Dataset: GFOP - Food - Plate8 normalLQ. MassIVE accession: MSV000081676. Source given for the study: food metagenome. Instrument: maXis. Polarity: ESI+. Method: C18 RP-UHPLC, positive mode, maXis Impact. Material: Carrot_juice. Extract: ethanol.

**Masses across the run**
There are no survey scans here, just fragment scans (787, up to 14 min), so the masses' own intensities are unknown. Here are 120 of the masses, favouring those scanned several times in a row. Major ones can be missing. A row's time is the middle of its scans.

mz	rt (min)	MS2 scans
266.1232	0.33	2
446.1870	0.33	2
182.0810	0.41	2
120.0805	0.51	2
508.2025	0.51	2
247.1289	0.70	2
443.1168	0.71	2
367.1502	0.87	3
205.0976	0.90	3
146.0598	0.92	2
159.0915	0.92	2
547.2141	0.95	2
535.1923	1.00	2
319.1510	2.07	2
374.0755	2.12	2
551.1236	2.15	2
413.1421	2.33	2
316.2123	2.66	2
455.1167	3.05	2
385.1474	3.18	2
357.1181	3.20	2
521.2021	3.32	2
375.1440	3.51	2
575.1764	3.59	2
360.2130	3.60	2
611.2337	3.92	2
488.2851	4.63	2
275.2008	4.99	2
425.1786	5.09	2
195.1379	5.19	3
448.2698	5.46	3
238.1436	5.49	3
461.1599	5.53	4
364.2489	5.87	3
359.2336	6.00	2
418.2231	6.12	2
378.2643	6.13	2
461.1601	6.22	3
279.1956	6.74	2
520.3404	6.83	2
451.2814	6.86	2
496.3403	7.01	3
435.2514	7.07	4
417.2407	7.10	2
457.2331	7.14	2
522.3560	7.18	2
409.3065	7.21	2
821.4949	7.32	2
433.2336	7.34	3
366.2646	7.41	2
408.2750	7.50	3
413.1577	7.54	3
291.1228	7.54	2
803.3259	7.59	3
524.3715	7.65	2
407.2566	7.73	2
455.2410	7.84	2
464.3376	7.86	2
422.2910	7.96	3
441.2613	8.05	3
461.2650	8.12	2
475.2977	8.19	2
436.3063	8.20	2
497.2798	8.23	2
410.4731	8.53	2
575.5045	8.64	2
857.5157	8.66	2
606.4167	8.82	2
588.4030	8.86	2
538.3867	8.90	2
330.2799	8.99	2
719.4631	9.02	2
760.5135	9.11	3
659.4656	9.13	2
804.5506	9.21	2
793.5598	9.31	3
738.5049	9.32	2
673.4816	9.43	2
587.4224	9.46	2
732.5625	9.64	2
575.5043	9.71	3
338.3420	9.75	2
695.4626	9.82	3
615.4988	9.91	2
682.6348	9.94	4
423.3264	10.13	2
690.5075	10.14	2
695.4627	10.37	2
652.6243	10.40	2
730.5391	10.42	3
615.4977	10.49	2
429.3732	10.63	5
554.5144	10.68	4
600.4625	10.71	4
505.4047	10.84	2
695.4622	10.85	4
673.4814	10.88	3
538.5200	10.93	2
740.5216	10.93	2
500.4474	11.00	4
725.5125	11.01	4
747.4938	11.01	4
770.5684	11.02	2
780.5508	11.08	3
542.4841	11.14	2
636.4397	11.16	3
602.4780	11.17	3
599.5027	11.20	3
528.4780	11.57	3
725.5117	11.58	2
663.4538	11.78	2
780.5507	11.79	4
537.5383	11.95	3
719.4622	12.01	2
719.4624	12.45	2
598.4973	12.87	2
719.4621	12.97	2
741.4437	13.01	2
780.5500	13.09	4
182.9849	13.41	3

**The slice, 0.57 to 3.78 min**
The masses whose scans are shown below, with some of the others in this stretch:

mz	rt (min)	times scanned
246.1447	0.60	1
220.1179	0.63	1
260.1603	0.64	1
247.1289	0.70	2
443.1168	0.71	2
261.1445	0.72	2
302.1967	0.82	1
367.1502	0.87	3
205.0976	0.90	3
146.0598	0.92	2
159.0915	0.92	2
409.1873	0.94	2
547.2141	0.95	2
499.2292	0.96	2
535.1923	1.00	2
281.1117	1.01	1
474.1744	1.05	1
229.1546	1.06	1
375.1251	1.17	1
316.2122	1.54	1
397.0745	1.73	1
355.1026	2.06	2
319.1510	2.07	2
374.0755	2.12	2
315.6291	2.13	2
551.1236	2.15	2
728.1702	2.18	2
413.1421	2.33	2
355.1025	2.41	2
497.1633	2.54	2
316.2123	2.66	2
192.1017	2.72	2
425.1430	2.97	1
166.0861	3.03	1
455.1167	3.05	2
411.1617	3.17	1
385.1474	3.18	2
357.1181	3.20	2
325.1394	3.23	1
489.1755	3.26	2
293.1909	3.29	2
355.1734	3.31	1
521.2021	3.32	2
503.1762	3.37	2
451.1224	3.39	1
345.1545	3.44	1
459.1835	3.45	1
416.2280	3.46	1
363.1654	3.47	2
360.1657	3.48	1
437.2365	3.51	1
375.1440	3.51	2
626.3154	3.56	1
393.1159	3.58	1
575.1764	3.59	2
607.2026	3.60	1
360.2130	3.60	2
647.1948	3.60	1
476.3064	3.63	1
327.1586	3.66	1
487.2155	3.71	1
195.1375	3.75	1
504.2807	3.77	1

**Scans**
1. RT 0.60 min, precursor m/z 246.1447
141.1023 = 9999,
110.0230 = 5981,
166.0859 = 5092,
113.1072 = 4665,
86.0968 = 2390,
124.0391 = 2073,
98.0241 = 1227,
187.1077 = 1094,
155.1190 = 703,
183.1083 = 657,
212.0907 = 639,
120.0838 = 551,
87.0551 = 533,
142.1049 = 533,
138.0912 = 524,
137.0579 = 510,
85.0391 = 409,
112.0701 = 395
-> [M+H]+ of C10H19N3O4; a weak lead is Asn-Leu, CC(C)CC(NC(=O)C(N)CC(N)=O)C(=O)O or something close to it. Class: Carboxylic acids and derivatives.
Assigned peaks: 85.0391: C3H5N2O+ | 86.0968: C5H12N+ | 87.0551: C3H7N2O+ | 98.0241: C4H4NO2+ | 110.0230: C5H4NO2+ | 113.1072: C6H13N2+ | 124.0391: C6H6NO2+ | 138.0912: C8H12NO+ | 141.1023: C7H13N2O+ | 166.0859: C9H12NO2+ | 187.1077: C8H15N2O3+ (C2H5NO lost)

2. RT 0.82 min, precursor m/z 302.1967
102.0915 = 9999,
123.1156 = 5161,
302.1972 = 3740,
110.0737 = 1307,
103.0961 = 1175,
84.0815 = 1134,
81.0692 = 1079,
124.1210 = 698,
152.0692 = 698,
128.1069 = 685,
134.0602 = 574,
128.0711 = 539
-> Small ions: 128.1069 C7H14NO+, 128.0711 C6H10NO2+, 102.0915 C5H12NO+, 81.0692 C6H9+.

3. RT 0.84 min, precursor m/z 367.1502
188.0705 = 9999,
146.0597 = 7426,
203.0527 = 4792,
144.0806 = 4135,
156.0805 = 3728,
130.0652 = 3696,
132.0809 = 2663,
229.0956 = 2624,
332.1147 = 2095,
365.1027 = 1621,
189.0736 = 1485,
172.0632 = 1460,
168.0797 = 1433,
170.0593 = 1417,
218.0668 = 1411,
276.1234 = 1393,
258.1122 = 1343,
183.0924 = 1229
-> Likely 1-beta-D-Glucopyranosyl-L-tryptophan, NC(Cc1cn(C2OC(CO)C(O)C(O)C2O)c2ccccc12)C(=O)O (C17H22N2O7, [M+H]+).
Possible structures for C17H22N2O7 [M+H]+ (probability): 1-beta-D-Glucopyranosyl-L-tryptophan, NC(Cc1cn(C2OC(CO)C(O)C(O)C2O)c2ccccc12)C(=O)O (70%) | Tryptophan 2-C-mannoside, NC(Cc1c(C2OC(CO)C(O)C(O)C2O)[nH]c2ccccc12)C(=O)O (9%) | none of these (21%)
Assigned peaks: 130.0652: C9H8N+ indolylmethyl (quinolinium) | 132.0809: C9H10N+ | 144.0806: C10H10N+ | 146.0597: C9H8NO+ | 156.0805: C11H10N+ | 168.0797: C12H10N+ | 170.0593: C11H8NO+ | 172.0632: C10H8N2O+• | 183.0924: C12H11N2+ | 188.0705: C11H10NO2+ | 258.1122: C15H16NO3+ | 276.1234: C15H18NO4+ (C2H5NO3 lost)

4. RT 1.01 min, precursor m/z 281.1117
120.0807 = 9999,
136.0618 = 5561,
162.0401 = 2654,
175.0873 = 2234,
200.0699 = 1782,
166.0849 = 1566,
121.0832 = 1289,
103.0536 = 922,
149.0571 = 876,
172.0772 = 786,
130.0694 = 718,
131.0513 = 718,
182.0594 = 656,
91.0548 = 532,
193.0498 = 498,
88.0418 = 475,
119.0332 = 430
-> Small ions: 136.0618 C5H6N5+, 120.0807 C8H10N+, 103.0536 C8H7+, 91.0548 C7H7+.

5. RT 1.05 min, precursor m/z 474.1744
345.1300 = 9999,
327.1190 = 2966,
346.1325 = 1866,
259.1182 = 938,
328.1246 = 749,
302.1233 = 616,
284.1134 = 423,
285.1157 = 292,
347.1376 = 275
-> Likely Folinic acid, Nc1nc(=O)c2c([nH]1)NCC(CNc1ccc(C(=O)NC(CCC(=O)O)C(=O)O)cc1)N2C=O (C20H23N7O7, [M+H]+).
Possible structures for C20H23N7O7 [M+H]+ (probability): Folinic acid, Nc1nc(=O)c2c([nH]1)NCC(CNc1ccc(C(=O)NC(CCC(=O)O)C(=O)O)cc1)N2C=O (74%) | CN1C(=O)c2nc(N)nc(=O)n2CC1CNc1ccc(C(=O)NC(CCC(=O)O)C(=O)O)cc1 (5%) | 10-Formyltetrahydrofolate, Nc1nc2c(c(=O)[nH]1)NC(CN(C=O)c1ccc(C(=O)NC(CCC(=O)O)C(=O)O)cc1)CN2 (3%) | none of these (18%)
Assigned peaks: 345.1300: C15H17N6O4+

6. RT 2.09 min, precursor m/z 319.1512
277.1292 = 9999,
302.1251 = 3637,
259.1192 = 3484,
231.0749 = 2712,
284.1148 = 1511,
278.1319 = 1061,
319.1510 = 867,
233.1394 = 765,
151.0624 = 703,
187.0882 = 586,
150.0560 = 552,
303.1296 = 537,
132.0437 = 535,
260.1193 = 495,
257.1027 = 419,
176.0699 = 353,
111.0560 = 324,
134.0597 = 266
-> Ion formula probably C14H19N6O3+.
Assigned peaks: 132.0437: C8H6NO+ | 231.0749: C10H9N5O2+• | 233.1394: C12H17N4O+ (C2H2N2O2 lost) | 257.1027: C13H13N4O2+ (CH6N2O lost) | 259.1192: C13H15N4O2+ (CH4N2O lost) | 277.1292: C13H17N4O3+ (CH2N2 lost) | 284.1148: C14H14N5O2+ (H2O + NH3 lost) | 302.1251: C14H16N5O3+ (NH3 lost) | 319.1510: C14H19N6O3+ precursor

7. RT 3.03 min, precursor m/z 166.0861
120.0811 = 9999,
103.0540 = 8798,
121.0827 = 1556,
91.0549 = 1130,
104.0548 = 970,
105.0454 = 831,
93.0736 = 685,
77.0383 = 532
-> Likely Phenylalanine, NC(Cc1ccccc1)C(=O)O or a close isomer (C9H11NO2, [M+H]+).
Possible structures for C9H11NO2 [M+H]+ (probability): Phenylalanine, NC(Cc1ccccc1)C(=O)O (46%) | none of these (54%)
Assigned peaks: 77.0383: C6H5+ (C3H7NO2 lost) | 91.0549: C7H7+ (C2H5NO2 lost) | 103.0540: C8H7+ (CH5NO2 lost) | 120.0811: C8H10N+ (CH2O2 lost)

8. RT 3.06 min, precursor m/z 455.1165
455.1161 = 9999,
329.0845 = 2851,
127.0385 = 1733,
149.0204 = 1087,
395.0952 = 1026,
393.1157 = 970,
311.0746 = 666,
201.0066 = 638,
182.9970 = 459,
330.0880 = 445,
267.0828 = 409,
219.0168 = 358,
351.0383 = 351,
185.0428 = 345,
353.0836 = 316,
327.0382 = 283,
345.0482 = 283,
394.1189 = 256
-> [M+Na]+ of C18H24O12; a weak lead is Licoagroside B, Cc1occc(=O)c1OC1OC(COC(=O)CC(C)(O)CC(=O)O)C(O)C(O)C1O or something close to it. Class: Saccharolipids.
Assigned peaks: 127.0385: C6H7O3+ | 149.0204: C6H6NaO3+ | 185.0428: C6H10NaO5+ | 267.0828: C11H16NaO6+ | 329.0845: C12H18NaO9+ | 353.0836: C14H18NaO9+ | 393.1157: C17H22NaO9+ (CH2O3 lost) | 395.0952: C16H20NaO10+ (C2H4O2 lost) | 455.1161: C18H24NaO12+ precursor

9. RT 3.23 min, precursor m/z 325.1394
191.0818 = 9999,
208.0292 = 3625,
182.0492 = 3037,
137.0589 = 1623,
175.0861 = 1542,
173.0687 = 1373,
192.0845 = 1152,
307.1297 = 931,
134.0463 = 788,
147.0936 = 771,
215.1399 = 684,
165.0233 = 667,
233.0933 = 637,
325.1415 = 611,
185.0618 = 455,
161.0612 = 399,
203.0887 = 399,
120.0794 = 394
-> Tentatively Quinoxalinedione + 2Methyl +, Cc1cc2[nH]c(=O)c(=O)n(CC(O)C(O)C(O)CO)c2cc1C (C15H20N2O6, [M+H]+).
Possible structures for C15H20N2O6 [M+H]+ (probability): Quinoxalinedione + 2Methyl +, Cc1cc2[nH]c(=O)c(=O)n(CC(O)C(O)C(O)CO)c2cc1C (64%) | none of these (36%)
Assigned peaks: 137.0589: C8H9O2+ | 175.0861: C10H11N2O+ | 191.0818: C10H11N2O2+ | 307.1297: C15H19N2O5+ (H2O lost) | 325.1415: C15H21N2O6+ precursor

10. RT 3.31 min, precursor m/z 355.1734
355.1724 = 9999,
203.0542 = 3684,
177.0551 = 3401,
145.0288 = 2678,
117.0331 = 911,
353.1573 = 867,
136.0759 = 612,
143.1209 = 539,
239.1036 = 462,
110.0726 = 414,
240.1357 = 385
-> Formula candidates: C16H28NaO7+ 0.20. Small ions: 136.0759 C8H10NO+.

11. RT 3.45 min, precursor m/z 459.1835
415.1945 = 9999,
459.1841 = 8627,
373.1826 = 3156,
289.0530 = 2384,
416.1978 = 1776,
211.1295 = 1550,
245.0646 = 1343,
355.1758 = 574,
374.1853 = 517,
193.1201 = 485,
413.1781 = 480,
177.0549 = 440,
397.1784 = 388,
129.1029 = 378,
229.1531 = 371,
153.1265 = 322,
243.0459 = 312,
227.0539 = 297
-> Likely formula C19H32O11 ([M+Na]+, ion C19H32NaO11+).
Assigned peaks: 177.0549: C10H9O3+ | 193.1201: C10H18NaO2+ | 211.1295: C10H20NaO3+ | 245.0646: C10H13O7+ | 289.0530: C9H14NaO9+ | 355.1758: C18H27O7+ | 373.1826: C16H30NaO8+ (C3H2O3 lost) | 413.1781: C18H30NaO9+ (CH2O2 lost) | 415.1945: C18H32NaO9+ (CO2 lost) | 459.1841: C19H32NaO11+ precursor

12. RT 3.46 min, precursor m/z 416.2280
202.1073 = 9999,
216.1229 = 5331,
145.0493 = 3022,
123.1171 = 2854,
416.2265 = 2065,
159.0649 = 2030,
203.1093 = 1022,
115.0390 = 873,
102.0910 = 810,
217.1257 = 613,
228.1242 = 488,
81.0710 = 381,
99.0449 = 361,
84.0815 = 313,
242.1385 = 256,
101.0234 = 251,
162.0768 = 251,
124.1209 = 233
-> Likely formula C20H33NO8 ([M+H]+, ion C20H34NO8+).
Possible structures for C20H33NO8 [M+H]+ (probability): COC(=O)CCC(=O)OC1CC(C)(C)N(CCOC(=O)CCC(=O)O)C(C)(C)C1 (in silico) (21%) | none of these (79%)
Assigned peaks: 102.0910: C5H12NO+ | 115.0390: C5H7O3+ | 123.1171: C9H15+ | 145.0493: C6H9O4+ | 159.0649: C7H11O4+ | 202.1073: C9H16NO4+ | 216.1229: C10H18NO4+ | 416.2265: C20H34NO8+ precursor

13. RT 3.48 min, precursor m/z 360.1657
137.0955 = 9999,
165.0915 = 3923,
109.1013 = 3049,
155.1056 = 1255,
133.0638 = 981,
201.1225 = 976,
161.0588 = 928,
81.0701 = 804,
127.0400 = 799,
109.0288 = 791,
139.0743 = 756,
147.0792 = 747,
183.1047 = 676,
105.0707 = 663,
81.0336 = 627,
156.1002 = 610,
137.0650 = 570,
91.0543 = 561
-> Ion formula probably C16H26NO8+.
Assigned peaks: 81.0336: C5H5O+ | 81.0701: C6H9+ | 91.0543: C7H7+ | 105.0707: C8H9+ | 109.0288: C6H5O2+ | 109.1013: C8H13+ | 133.0638: C9H9O+ | 137.0955: C9H13O+ | 139.0743: C8H11O2+ | 155.1056: C9H15O2+ | 161.0588: C10H9O2+ | 165.0915: C10H13O2+

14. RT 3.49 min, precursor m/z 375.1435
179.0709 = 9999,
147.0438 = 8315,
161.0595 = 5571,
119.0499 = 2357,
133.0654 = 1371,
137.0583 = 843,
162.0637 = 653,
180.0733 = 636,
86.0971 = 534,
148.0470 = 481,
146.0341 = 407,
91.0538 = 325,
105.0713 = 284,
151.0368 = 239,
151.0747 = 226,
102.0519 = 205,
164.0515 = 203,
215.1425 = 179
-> Likely formula C20H22O7 ([M+H]+, ion C20H23O7+).
Possible structures for C20H22O7 [M+H]+ (probability): Erythro-Guaiacylglycerol-beta-coniferyl aldehyde ether, COc1cc(C(O)C(CO)Oc2ccc(C=CC=O)cc2OC)ccc1O (21%) | COc1cc(C(O)C(O)COc2ccc(C=CC=O)cc2OC)ccc1O (12%) | none of these (67%)
Assigned peaks: 119.0499: C8H7O+ | 133.0654: C9H9O+ | 147.0438: C9H7O2+ | 161.0595: C10H9O2+ | 179.0709: C10H11O3+

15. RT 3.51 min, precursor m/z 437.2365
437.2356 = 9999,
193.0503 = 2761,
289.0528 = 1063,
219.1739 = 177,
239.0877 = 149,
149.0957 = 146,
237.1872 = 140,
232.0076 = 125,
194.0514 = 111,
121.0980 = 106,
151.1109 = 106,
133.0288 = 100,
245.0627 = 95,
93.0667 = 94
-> Ion formula probably C18H38NaO10+. This ion alone may not settle the call.

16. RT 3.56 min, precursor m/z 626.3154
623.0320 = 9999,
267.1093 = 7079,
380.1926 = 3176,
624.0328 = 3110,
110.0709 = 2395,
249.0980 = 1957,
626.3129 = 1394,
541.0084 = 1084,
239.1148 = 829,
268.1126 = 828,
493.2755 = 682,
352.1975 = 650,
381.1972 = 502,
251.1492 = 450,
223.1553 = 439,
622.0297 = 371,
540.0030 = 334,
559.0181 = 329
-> Ion formula probably C27H44N7O10+.
Assigned peaks: 110.0709: C5H8N3+ | 223.1553: C11H19N4O+ | 249.0980: C11H13N4O3+ | 267.1093: C11H15N4O4+ | 626.3129: C27H44N7O10+ precursor

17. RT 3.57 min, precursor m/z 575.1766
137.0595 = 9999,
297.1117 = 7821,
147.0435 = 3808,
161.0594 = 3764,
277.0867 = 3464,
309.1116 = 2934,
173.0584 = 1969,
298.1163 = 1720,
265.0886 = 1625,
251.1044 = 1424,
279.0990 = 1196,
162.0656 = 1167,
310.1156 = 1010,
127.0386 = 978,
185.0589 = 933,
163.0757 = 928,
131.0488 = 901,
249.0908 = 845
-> Ion formula C28H31O13+; adduct and structure open.
Assigned peaks: 127.0386: C6H7O3+ | 131.0488: C9H7O+ | 137.0595: C8H9O2+ | 147.0435: C9H7O2+ | 161.0594: C10H9O2+ | 163.0757: C10H11O2+ | 185.0589: C12H9O2+ | 249.0908: C17H13O2+ | 277.0867: C18H13O3+ | 297.1117: C18H17O4+ | 309.1116: C19H17O4+

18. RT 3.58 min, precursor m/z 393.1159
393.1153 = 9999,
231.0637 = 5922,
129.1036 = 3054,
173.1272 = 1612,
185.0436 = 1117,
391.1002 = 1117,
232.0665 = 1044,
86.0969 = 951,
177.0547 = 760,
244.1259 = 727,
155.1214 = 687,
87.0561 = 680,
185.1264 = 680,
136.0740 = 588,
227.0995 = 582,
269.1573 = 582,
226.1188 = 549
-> Losses from the precursor: C6H10O5 to 231.0637. Small ions: 86.0969 C5H12N+.

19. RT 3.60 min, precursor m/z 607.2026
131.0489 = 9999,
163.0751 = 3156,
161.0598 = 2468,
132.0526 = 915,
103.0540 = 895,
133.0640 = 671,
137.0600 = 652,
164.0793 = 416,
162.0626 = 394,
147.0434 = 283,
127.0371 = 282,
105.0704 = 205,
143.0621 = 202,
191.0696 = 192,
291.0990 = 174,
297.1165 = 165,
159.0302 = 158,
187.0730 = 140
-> Ion formula C29H35O14+; adduct and structure open.
Assigned peaks: 103.0540: C8H7+ | 131.0489: C9H7O+ | 133.0640: C9H9O+ | 137.0600: C8H9O2+ | 161.0598: C10H9O2+ | 163.0751: C10H11O2+

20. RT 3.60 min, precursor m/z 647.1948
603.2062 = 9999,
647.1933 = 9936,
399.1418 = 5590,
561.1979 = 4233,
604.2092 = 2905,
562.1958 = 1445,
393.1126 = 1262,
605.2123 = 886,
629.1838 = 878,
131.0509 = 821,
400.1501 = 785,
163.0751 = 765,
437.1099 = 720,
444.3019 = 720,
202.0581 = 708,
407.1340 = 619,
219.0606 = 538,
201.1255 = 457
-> Likely formula C29H36O15 ([M+Na]+, ion C29H36NaO15+).
Possible structures for C29H36O15 [M+Na]+ (probability): COc1cc(C=CCO)ccc1OC(CO)C(O)c1ccc(OC2OC(COC(=O)CC(=O)O)C(O)C(O)C2O)c(OC)c1 (in silico) (14%) | none of these (86%)
Assigned peaks: 163.0751: C10H11O2+ | 201.1255: C12H18NaO+ | 407.1340: C20H23O9+ | 561.1979: C28H33O12+ (CH3NaO3 lost) | 603.2062: C28H36NaO13+ (CO2 lost) | 629.1838: C29H34NaO14+ (H2O lost) | 647.1933: C29H36NaO15+ precursor

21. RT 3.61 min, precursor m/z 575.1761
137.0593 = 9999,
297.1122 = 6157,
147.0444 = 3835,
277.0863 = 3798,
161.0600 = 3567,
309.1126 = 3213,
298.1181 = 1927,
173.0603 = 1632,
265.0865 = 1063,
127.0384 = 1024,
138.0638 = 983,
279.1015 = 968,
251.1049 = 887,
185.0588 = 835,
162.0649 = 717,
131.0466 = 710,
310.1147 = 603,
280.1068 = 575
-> Ion formula C28H31O13+; adduct and structure open.
Assigned peaks: 127.0384: C6H7O3+ | 137.0593: C8H9O2+ | 147.0444: C9H7O2+ | 161.0600: C10H9O2+ | 173.0603: C11H9O2+ | 185.0588: C12H9O2+ | 265.0865: C17H13O3+ | 277.0863: C18H13O3+ | 279.1015: C18H15O3+ | 297.1122: C18H17O4+ | 309.1126: C19H17O4+

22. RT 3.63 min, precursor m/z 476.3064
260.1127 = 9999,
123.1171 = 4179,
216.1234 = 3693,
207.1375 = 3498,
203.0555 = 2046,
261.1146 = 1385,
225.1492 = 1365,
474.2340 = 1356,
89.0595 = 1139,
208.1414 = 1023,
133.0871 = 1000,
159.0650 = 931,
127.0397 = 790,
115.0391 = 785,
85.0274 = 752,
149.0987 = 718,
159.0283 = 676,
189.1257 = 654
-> Ion formula C20H46NO11+; adduct and structure open.
Assigned peaks: 85.0274: C4H5O2+ | 89.0595: C4H9O2+ | 115.0391: C5H7O3+ | 123.1171: C9H15+ | 127.0397: C6H7O3+ | 159.0283: C6H7O5+ | 159.0650: C7H11O4+ | 203.0555: C8H11O6+ | 207.1375: C13H19O2+ | 216.1234: C10H18NO4+ | 225.1492: C13H21O3+ | 260.1127: C11H18NO6+

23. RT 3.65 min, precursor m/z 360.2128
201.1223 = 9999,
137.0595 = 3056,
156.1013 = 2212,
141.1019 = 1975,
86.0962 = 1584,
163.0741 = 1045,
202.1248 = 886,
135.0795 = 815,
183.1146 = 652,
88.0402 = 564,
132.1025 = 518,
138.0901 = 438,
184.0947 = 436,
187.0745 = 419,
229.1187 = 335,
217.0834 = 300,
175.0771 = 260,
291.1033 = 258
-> Likely formula C16H29N3O6 ([M+H]+, ion C16H30N3O6+).
Possible structures for C16H29N3O6 [M+H]+ (probability): Asp-Ile-Ile, CCC(C)C(NC(=O)C(NC(=O)C(N)CC(=O)O)C(C)CC)C(=O)O (11%) | Asp-Leu-Ile, CCC(C)C(NC(=O)C(CC(C)C)NC(=O)C(N)CC(=O)O)C(=O)O (8%) | Asp-Leu-Leu, CC(C)CC(NC(=O)C(CC(C)C)NC(=O)C(N)CC(=O)O)C(=O)O (7%) | Asp-Ile-Leu, CCC(C)C(NC(=O)C(N)CC(=O)O)C(=O)NC(CC(C)C)C(=O)O (7%) | none of these (67%)
Assigned peaks: 86.0962: C5H12N+ | 88.0402: C3H6NO2+ | 132.1025: C6H14NO2+ | 135.0795: C9H11O+ | 137.0595: C8H9O2+ | 141.1019: C7H13N2O+ | 156.1013: C8H14NO2+ | 163.0741: C8H9N3O+• | 187.0745: C12H11O2+ | 201.1223: C9H17N2O3+

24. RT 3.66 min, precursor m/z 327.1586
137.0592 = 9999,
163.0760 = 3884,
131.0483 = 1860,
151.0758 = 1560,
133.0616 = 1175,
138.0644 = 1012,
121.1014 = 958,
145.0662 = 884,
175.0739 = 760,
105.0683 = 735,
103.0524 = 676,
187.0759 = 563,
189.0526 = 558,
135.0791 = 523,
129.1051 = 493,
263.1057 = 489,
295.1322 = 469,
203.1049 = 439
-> Neutral formula C20H26O6 ([M+H-2H2O]+); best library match Secoisolariciresinol, SMILES COc1cc(CC(CO)C(CO)Cc2ccc(O)c(OC)c2)ccc1O.
Assigned peaks: 131.0483: C9H7O+ | 137.0592: C8H9O2+ | 151.0758: C9H11O2+ | 163.0760: C10H11O2+ | 187.0759: C12H11O2+ | 263.1057: C18H15O2+ | 295.1322: C19H19O3+ (CH4O lost)

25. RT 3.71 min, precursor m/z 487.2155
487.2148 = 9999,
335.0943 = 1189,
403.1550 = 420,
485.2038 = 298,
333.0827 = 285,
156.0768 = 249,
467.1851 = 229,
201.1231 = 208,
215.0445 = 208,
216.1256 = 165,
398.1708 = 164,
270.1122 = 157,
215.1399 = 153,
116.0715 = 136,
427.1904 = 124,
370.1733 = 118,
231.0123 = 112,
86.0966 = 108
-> Ion formula probably C21H36NaO11+.

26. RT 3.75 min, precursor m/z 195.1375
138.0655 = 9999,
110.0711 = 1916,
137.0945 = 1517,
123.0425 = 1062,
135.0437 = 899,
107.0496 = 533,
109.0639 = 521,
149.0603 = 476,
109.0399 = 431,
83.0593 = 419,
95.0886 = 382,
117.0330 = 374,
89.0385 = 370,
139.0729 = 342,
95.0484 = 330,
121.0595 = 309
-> Ion formula probably C12H19O2+. The call may need more than this one scan. Much of the strong signal is not assigned to this ion.

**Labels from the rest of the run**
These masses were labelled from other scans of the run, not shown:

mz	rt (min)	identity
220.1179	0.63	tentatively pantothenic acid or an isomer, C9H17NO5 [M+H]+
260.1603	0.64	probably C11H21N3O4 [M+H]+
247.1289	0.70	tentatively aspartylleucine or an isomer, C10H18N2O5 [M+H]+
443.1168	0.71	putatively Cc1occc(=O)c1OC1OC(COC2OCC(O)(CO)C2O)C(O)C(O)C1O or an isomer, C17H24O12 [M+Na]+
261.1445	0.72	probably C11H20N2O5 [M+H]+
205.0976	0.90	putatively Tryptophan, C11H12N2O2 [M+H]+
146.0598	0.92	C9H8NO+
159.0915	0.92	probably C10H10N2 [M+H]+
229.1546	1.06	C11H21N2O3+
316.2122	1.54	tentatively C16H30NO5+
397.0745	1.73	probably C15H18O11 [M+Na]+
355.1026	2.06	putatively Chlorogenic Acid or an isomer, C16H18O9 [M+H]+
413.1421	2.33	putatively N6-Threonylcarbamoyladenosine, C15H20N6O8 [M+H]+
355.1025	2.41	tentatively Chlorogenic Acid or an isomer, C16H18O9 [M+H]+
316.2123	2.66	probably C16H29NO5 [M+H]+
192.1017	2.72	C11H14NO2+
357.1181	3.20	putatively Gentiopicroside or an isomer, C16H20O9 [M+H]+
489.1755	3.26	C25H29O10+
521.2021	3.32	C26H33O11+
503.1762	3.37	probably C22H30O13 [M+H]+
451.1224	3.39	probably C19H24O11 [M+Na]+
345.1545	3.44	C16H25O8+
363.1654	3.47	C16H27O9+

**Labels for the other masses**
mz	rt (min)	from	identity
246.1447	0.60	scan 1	tentatively Asn-Leu or an isomer, C10H19N3O4 [M+H]+
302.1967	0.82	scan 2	no label
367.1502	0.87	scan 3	likely 1-beta-D-Glucopyranosyl-L-tryptophan, C17H22N2O7 [M+H]+
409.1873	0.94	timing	probably [2M+H]+ of the molecule that gives 205.0976 (putatively Tryptophan)
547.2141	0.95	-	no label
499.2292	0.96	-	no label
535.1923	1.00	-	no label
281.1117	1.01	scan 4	no label
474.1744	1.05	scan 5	likely Folinic acid, C20H23N7O7 [M+H]+
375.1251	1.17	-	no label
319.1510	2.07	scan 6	tentatively C14H19N6O3+
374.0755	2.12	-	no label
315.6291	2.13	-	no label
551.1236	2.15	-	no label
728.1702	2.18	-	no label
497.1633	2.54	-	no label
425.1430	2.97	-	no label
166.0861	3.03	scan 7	likely Phenylalanine or an isomer, C9H11NO2 [M+H]+
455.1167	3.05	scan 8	tentatively Licoagroside B or an isomer, C18H24O12 [M+Na]+
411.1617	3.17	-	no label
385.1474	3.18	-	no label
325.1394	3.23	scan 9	tentatively Quinoxalinedione + 2Methyl +, C15H20N2O6 [M+H]+
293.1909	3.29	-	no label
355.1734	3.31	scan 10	no label
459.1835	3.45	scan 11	probably C19H32O11 [M+Na]+
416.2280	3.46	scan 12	probably C20H33NO8 [M+H]+
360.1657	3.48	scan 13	tentatively C16H26NO8+
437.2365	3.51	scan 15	tentatively C18H38NaO10+
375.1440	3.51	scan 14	probably C20H22O7 [M+H]+
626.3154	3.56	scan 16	tentatively C27H44N7O10+
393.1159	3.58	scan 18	no label
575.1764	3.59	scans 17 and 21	C28H31O13+
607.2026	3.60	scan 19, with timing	probably [M+H-H2O]+ of the molecule that gives 647.1948 (C29H36O15)
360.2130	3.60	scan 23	probably C16H29N3O6 [M+H]+
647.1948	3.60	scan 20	probably C29H36O15 [M+Na]+
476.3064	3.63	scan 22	C20H46NO11+
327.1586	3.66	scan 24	putatively Secoisolariciresinol, C20H26O6 [M+H-2H2O]+
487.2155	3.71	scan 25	tentatively C21H36NaO11+
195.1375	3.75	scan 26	tentatively C12H19O2+ (the spectrum may be mixed)
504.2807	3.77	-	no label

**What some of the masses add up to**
- At 0.90 min, 2 masses probably come from one molecule, putatively Tryptophan (C11H12N2O2): 205.0976 [M+H]+ and 409.1873 [2M+H]+.
- At 3.60 min, 2 masses probably come from one molecule, C29H36O15: 647.1948 [M+Na]+ and 607.2026 [M+H-H2O]+.